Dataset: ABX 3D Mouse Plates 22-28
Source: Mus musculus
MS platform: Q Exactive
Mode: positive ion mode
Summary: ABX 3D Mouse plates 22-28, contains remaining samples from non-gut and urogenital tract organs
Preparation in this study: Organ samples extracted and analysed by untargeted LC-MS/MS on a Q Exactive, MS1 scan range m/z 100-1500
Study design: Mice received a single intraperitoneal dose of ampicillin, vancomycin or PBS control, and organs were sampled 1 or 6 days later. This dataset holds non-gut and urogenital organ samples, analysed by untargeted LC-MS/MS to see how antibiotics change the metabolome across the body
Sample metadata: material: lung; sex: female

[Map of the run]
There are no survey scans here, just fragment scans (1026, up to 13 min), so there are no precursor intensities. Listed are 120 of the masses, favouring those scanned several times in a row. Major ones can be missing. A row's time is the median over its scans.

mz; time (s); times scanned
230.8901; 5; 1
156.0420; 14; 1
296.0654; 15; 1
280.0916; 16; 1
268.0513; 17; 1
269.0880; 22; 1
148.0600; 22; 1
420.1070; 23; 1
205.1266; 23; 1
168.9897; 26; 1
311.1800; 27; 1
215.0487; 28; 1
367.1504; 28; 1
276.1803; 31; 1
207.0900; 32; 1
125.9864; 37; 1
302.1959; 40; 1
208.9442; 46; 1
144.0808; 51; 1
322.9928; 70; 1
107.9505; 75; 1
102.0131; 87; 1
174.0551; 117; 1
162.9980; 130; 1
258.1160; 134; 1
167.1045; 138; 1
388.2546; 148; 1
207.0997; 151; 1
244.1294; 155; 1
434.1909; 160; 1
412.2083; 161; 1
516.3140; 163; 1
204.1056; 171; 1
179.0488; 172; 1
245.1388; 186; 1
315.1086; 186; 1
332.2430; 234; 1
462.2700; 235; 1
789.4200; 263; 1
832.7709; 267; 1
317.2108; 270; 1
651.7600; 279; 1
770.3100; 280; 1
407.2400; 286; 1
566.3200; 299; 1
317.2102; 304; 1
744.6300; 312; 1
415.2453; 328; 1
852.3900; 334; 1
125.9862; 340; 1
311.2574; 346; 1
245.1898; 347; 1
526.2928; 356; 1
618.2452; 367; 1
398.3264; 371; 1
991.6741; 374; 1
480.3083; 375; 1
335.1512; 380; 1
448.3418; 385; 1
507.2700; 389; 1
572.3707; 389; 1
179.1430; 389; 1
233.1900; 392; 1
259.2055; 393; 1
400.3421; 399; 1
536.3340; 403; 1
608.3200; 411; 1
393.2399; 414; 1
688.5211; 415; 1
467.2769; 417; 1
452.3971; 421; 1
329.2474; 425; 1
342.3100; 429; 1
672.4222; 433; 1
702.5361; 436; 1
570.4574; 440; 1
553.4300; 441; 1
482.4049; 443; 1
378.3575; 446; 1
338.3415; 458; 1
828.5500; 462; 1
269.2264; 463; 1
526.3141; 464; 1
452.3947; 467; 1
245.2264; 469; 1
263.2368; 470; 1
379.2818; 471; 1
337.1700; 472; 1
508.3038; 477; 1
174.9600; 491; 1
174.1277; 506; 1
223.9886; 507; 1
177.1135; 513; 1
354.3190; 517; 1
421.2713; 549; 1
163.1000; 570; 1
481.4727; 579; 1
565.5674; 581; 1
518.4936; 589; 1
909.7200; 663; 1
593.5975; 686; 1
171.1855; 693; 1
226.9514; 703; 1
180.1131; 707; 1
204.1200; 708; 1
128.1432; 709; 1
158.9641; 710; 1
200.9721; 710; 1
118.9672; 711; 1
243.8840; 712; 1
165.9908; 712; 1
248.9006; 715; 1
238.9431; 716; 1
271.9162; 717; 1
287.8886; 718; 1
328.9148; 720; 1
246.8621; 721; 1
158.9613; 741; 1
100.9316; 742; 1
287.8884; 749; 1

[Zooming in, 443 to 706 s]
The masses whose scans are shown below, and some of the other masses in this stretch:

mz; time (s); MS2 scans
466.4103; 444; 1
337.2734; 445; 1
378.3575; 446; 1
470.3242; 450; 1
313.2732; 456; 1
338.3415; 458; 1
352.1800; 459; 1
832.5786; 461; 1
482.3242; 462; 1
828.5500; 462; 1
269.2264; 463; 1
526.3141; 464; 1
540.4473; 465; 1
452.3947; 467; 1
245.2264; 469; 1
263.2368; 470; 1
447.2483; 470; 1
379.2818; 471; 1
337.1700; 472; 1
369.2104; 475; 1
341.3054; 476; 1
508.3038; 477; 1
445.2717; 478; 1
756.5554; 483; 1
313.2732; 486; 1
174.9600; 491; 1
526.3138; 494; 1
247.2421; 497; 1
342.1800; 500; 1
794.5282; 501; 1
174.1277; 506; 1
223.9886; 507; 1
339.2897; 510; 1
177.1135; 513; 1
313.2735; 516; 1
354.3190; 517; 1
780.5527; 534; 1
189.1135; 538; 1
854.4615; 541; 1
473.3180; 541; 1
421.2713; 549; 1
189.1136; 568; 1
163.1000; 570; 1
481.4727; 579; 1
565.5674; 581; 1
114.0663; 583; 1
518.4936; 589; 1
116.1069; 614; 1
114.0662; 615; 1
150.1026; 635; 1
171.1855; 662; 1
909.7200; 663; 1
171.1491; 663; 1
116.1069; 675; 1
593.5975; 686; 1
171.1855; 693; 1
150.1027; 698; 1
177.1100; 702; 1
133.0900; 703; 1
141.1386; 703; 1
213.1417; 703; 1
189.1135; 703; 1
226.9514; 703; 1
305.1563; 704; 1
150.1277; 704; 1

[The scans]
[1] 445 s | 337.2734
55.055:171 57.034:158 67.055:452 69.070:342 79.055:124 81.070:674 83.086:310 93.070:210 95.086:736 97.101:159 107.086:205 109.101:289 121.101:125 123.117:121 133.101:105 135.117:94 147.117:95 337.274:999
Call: Composition C21H37O3+; not identified further.
Assigned peaks: 55.055 = C4H7+; 57.034 = C3H5O+; 67.055 = C5H7+; 69.070 = C5H9+; 79.055 = C6H7+; 81.070 = C6H9+; 83.086 = C6H11+; 93.070 = C7H9+; 95.086 = C7H11+; 97.101 = C7H13+; 107.086 = C8H11+; 109.101 = C8H13+; 121.101 = C9H13+; 123.117 = C9H15+; 133.101 = C10H13+; 135.117 = C10H15+; 147.117 = C11H15+; 337.274 = precursor

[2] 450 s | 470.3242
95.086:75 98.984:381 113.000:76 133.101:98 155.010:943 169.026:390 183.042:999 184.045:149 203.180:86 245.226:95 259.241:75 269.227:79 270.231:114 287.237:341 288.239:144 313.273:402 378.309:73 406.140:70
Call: Ion formula probably C22H49NO7P+.
Assigned peaks: 95.086 = C7H11+; 98.984 = H4O4P+; 113.000 = CH6O4P+; 133.101 = C10H13+; 155.010 = C3H8O5P+; 169.026 = C4H10O5P+; 183.042 = C5H12O5P+; 203.180 = C15H23+; 245.226 = C18H29+; 287.237 = C20H31O+

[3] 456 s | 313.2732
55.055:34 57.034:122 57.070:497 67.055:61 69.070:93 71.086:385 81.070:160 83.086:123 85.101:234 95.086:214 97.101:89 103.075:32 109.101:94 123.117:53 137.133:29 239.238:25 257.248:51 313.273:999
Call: Composition C19H37O3+; not identified further.
Assigned peaks: 55.055 = C4H7+; 57.034 = C3H5O+; 57.070 = C4H9+; 67.055 = C5H7+; 69.070 = C5H9+; 71.086 = C5H11+; 81.070 = C6H9+; 83.086 = C6H11+; 85.101 = C6H13+; 95.086 = C7H11+; 97.101 = C7H13+; 103.075 = C5H11O2+; 109.101 = C8H13+; 123.117 = C9H15+; 137.133 = C10H17+; 257.248 = C16H33O2+ (C3H4O lost); 313.273 = precursor

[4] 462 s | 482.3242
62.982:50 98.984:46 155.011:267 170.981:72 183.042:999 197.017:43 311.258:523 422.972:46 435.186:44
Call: Tentatively CCCCCCCCC=CCCCCCCCC(=O)OCC(O)COP(=O)(O)OCC or a related isomer (C23H45O7P, [M+NH4]+).
Structure candidates for C23H45O7P [M+NH4]+, most likely first: CCCCCCCCC=CCCCCCCCC(=O)OCC(O)COP(=O)(O)OCC 0.08; CCCCCCCCC=CCCCCCCCC(=O)OCC(O)COP(=O)(OC)OC 0.07; none of these 0.85
Assigned peaks: 98.984 = H4O4P+; 155.011 = C3H8O5P+; 183.042 = C5H12O5P+; 311.258 = C19H35O3+

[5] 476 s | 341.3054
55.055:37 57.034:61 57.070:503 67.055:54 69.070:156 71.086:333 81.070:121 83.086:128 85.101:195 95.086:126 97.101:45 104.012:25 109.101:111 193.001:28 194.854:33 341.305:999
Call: Composition C21H41O3+; not identified further.
Assigned peaks: 55.055 = C4H7+; 57.034 = C3H5O+; 57.070 = C4H9+; 67.055 = C5H7+; 69.070 = C5H9+; 71.086 = C5H11+; 81.070 = C6H9+; 83.086 = C6H11+; 85.101 = C6H13+; 95.086 = C7H11+; 97.101 = C7H13+; 109.101 = C8H13+; 341.305 = precursor

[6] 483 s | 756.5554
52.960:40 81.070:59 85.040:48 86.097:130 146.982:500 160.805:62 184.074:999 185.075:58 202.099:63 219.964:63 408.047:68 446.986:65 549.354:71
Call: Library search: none. No confident formula. Fragments with one fitting formula: 86.097 C5H12N+, 81.070 C6H9+.

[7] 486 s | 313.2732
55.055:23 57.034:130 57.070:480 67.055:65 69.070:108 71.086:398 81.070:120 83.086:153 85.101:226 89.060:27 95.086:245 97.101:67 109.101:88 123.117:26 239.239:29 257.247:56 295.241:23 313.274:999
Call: Composition C19H37O3+; not identified further.
Assigned peaks: 55.055 = C4H7+; 57.034 = C3H5O+; 57.070 = C4H9+; 67.055 = C5H7+; 69.070 = C5H9+; 71.086 = C5H11+; 81.070 = C6H9+; 83.086 = C6H11+; 85.101 = C6H13+; 95.086 = C7H11+; 97.101 = C7H13+; 109.101 = C8H13+; 123.117 = C9H15+; 257.247 = C16H33O2+ (C3H4O lost); 313.274 = precursor

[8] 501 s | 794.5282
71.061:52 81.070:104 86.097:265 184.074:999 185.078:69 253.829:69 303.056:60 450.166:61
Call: Probably PC 36:6;O, C44H76NO9P, as [M+H]+.
Assigned peaks: 81.070 = C6H9+; 86.097 = C5H12N+; 184.074 = C5H15NO4P+

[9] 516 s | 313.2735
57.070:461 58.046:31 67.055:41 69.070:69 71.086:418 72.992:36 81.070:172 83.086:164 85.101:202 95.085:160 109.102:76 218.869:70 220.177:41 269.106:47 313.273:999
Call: Composition C19H37O3+; not identified further.
Assigned peaks: 57.070 = C4H9+; 67.055 = C5H7+; 69.070 = C5H9+; 71.086 = C5H11+; 72.992 = C2HO3+; 81.070 = C6H9+; 83.086 = C6H11+; 85.101 = C6H13+; 95.085 = C7H11+; 109.102 = C8H13+; 313.273 = precursor

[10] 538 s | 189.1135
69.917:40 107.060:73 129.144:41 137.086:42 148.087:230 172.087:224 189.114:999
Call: Composition C10H13N4+; not identified further.
Assigned peaks: 107.060 = C6H7N2+ (C4H6N2 lost); 148.087 = C8H10N3+ (C2H3N lost); 172.087 = C10H10N3+ (NH3 lost); 189.114 = precursor

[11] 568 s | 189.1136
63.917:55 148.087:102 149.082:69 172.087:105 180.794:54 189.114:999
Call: Composition C10H13N4+; not identified further.
Assigned peaks: 148.087 = C8H10N3+ (C2H3N lost); 149.082 = C7H9N4+ (C3H4 lost); 172.087 = C10H10N3+ (NH3 lost); 189.114 = precursor

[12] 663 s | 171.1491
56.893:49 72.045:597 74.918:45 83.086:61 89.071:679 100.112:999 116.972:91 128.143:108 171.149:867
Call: C9H19N2O+; most likely C9H18N2O as [M+H]+. No structure assigned.
Assigned peaks: 72.045 = C3H6NO+ (C6H13N lost); 83.086 = C6H11+ (C3H8N2O lost); 89.071 = C3H9N2O+ (C6H10 lost); 100.112 = C6H14N+ (C3H5NO lost); 128.143 = C8H18N+ (HNCO lost); 171.149 = precursor

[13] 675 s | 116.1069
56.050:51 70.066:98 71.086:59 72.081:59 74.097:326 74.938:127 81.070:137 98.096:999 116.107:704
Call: Composition C6H14NO+; not identified further.
Assigned peaks: 56.050 = C3H6N+ (C3H8O lost); 70.066 = C4H8N+ (C2H6O lost); 71.086 = C5H11+ (CH3NO lost); 72.081 = C4H10N+ (C2H4O lost); 74.097 = C4H12N+ (C2H2O lost); 81.070 = C6H9+ (H2O + NH3 lost); 98.096 = C6H12N+ (H2O lost); 116.107 = precursor

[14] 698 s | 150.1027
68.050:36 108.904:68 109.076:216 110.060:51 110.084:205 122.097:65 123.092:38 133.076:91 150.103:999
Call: Composition C8H12N3+; not identified further.
Assigned peaks: 68.050 = C4H6N+ (C4H6N2 lost); 109.076 = C6H9N2+ (C2H3N lost); 123.092 = C7H11N2+ (HCN lost); 133.076 = C8H9N2+ (NH3 lost); 150.103 = precursor

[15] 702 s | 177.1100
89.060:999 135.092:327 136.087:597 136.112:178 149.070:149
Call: Possibly a dimer of the ion at 89.060. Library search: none. No confident formula.

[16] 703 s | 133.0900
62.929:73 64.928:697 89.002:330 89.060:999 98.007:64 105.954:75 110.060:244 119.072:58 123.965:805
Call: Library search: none. No confident formula.

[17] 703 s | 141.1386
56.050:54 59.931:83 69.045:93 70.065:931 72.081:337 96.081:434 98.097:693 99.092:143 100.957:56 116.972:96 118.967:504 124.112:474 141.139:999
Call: C8H17N2+; most likely C8H16N2 as [M+H]+. No structure assigned.
Assigned peaks: 56.050 = C3H6N+ (C5H11N lost); 69.045 = C3H5N2+ (C5H12 lost); 70.065 = C4H8N+ (C4H9N lost); 72.081 = C4H10N+ (C4H7N lost); 96.081 = C6H10N+ (C2H7N lost); 98.097 = C6H12N+ (C2H5N lost); 99.092 = C5H11N2+ (C3H6 lost); 124.112 = C8H14N+ (NH3 lost); 141.139 = precursor

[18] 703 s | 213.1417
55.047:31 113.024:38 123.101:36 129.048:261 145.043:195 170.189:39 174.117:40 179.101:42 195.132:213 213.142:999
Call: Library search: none. No confident formula. Losses from the precursor: H2O to 195.132.

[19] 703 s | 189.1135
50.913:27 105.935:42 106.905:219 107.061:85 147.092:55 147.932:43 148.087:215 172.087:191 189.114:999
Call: Composition C10H13N4+; not identified further. Possibly formed in the source.
Assigned peaks: 107.061 = C6H7N2+ (C4H6N2 lost); 147.092 = C9H11N2+ (CH2N2 lost); 148.087 = C8H10N3+ (C2H3N lost); 172.087 = C10H10N3+ (NH3 lost); 189.114 = precursor

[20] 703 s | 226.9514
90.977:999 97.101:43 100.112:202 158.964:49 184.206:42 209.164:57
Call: Reads as salt cluster ion.

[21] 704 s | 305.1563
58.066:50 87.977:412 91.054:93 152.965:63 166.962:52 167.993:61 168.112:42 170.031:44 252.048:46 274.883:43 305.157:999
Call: [M+Na]+ of C12H26O7; best candidate, uncertain: Hexaethylene glycol, OCCOCCOCCOCCOCCOCCO. This ion alone may not settle the call.
Assigned peaks: 91.054 = C7H7+; 305.157 = precursor

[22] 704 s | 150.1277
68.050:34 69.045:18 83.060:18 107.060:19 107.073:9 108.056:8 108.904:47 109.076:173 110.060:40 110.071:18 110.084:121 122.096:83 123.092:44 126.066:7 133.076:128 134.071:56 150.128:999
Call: Composition C10H16N+; not identified further.

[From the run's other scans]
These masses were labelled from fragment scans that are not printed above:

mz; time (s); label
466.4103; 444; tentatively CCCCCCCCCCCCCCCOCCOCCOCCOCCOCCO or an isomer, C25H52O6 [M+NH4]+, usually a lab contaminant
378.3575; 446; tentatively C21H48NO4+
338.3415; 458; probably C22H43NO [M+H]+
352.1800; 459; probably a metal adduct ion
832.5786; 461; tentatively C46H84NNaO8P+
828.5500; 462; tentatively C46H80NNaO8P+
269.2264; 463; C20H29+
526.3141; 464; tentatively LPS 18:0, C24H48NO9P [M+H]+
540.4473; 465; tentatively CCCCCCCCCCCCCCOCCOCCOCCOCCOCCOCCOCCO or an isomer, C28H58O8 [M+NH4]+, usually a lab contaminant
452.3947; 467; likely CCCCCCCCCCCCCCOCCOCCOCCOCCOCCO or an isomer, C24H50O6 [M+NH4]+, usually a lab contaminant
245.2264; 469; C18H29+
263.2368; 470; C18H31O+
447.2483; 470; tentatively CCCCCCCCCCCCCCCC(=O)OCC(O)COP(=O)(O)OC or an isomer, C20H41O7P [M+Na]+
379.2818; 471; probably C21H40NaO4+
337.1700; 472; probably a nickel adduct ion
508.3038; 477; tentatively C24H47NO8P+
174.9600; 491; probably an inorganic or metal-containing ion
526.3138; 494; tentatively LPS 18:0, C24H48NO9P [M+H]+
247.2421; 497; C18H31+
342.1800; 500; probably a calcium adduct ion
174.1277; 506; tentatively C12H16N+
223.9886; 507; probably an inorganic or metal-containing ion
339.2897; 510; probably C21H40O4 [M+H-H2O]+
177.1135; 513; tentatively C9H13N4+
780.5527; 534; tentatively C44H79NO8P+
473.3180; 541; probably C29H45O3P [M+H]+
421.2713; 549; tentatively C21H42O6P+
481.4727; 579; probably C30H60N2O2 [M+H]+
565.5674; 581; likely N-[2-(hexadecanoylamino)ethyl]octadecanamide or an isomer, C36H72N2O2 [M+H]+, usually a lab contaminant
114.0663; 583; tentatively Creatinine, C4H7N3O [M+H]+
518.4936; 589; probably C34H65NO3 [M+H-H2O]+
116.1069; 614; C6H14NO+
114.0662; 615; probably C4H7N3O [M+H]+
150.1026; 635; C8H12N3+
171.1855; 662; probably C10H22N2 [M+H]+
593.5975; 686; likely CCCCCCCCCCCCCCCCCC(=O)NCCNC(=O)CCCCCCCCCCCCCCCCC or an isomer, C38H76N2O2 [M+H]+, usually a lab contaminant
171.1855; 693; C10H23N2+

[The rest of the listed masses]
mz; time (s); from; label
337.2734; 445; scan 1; C21H37O3+
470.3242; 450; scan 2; tentatively C22H49NO7P+
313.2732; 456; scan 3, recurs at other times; C19H37O3+ (perhaps background, or a peak's tail)
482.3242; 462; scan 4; tentatively CCCCCCCCC=CCCCCCCCC(=O)OCC(O)COP(=O)(O)OCC or an isomer, C23H45O7P [M+NH4]+
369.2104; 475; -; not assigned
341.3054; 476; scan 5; C21H41O3+
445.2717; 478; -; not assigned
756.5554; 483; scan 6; not assigned
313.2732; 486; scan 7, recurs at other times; C19H37O3+ (perhaps background, or a peak's tail)
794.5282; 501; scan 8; likely PC 36:6;O, C44H76NO9P [M+H]+
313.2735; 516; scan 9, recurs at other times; C19H37O3+ (perhaps background, or a peak's tail)
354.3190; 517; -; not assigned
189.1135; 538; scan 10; C10H13N4+
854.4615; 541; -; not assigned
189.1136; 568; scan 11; C10H13N4+
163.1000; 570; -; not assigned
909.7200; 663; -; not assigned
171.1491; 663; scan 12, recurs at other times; probably C9H18N2O [M+H]+ (perhaps background, or a peak's tail)
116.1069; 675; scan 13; C6H14NO+
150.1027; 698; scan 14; C8H12N3+
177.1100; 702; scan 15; not assigned
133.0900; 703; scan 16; not assigned
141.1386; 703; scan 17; probably C8H16N2 [M+H]+
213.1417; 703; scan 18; not assigned
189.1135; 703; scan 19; C10H13N4+
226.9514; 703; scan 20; probably a salt cluster ion
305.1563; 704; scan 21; tentatively Hexaethylene glycol, C12H26O7 [M+Na]+, usually a lab contaminant
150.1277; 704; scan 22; probably C10H16N+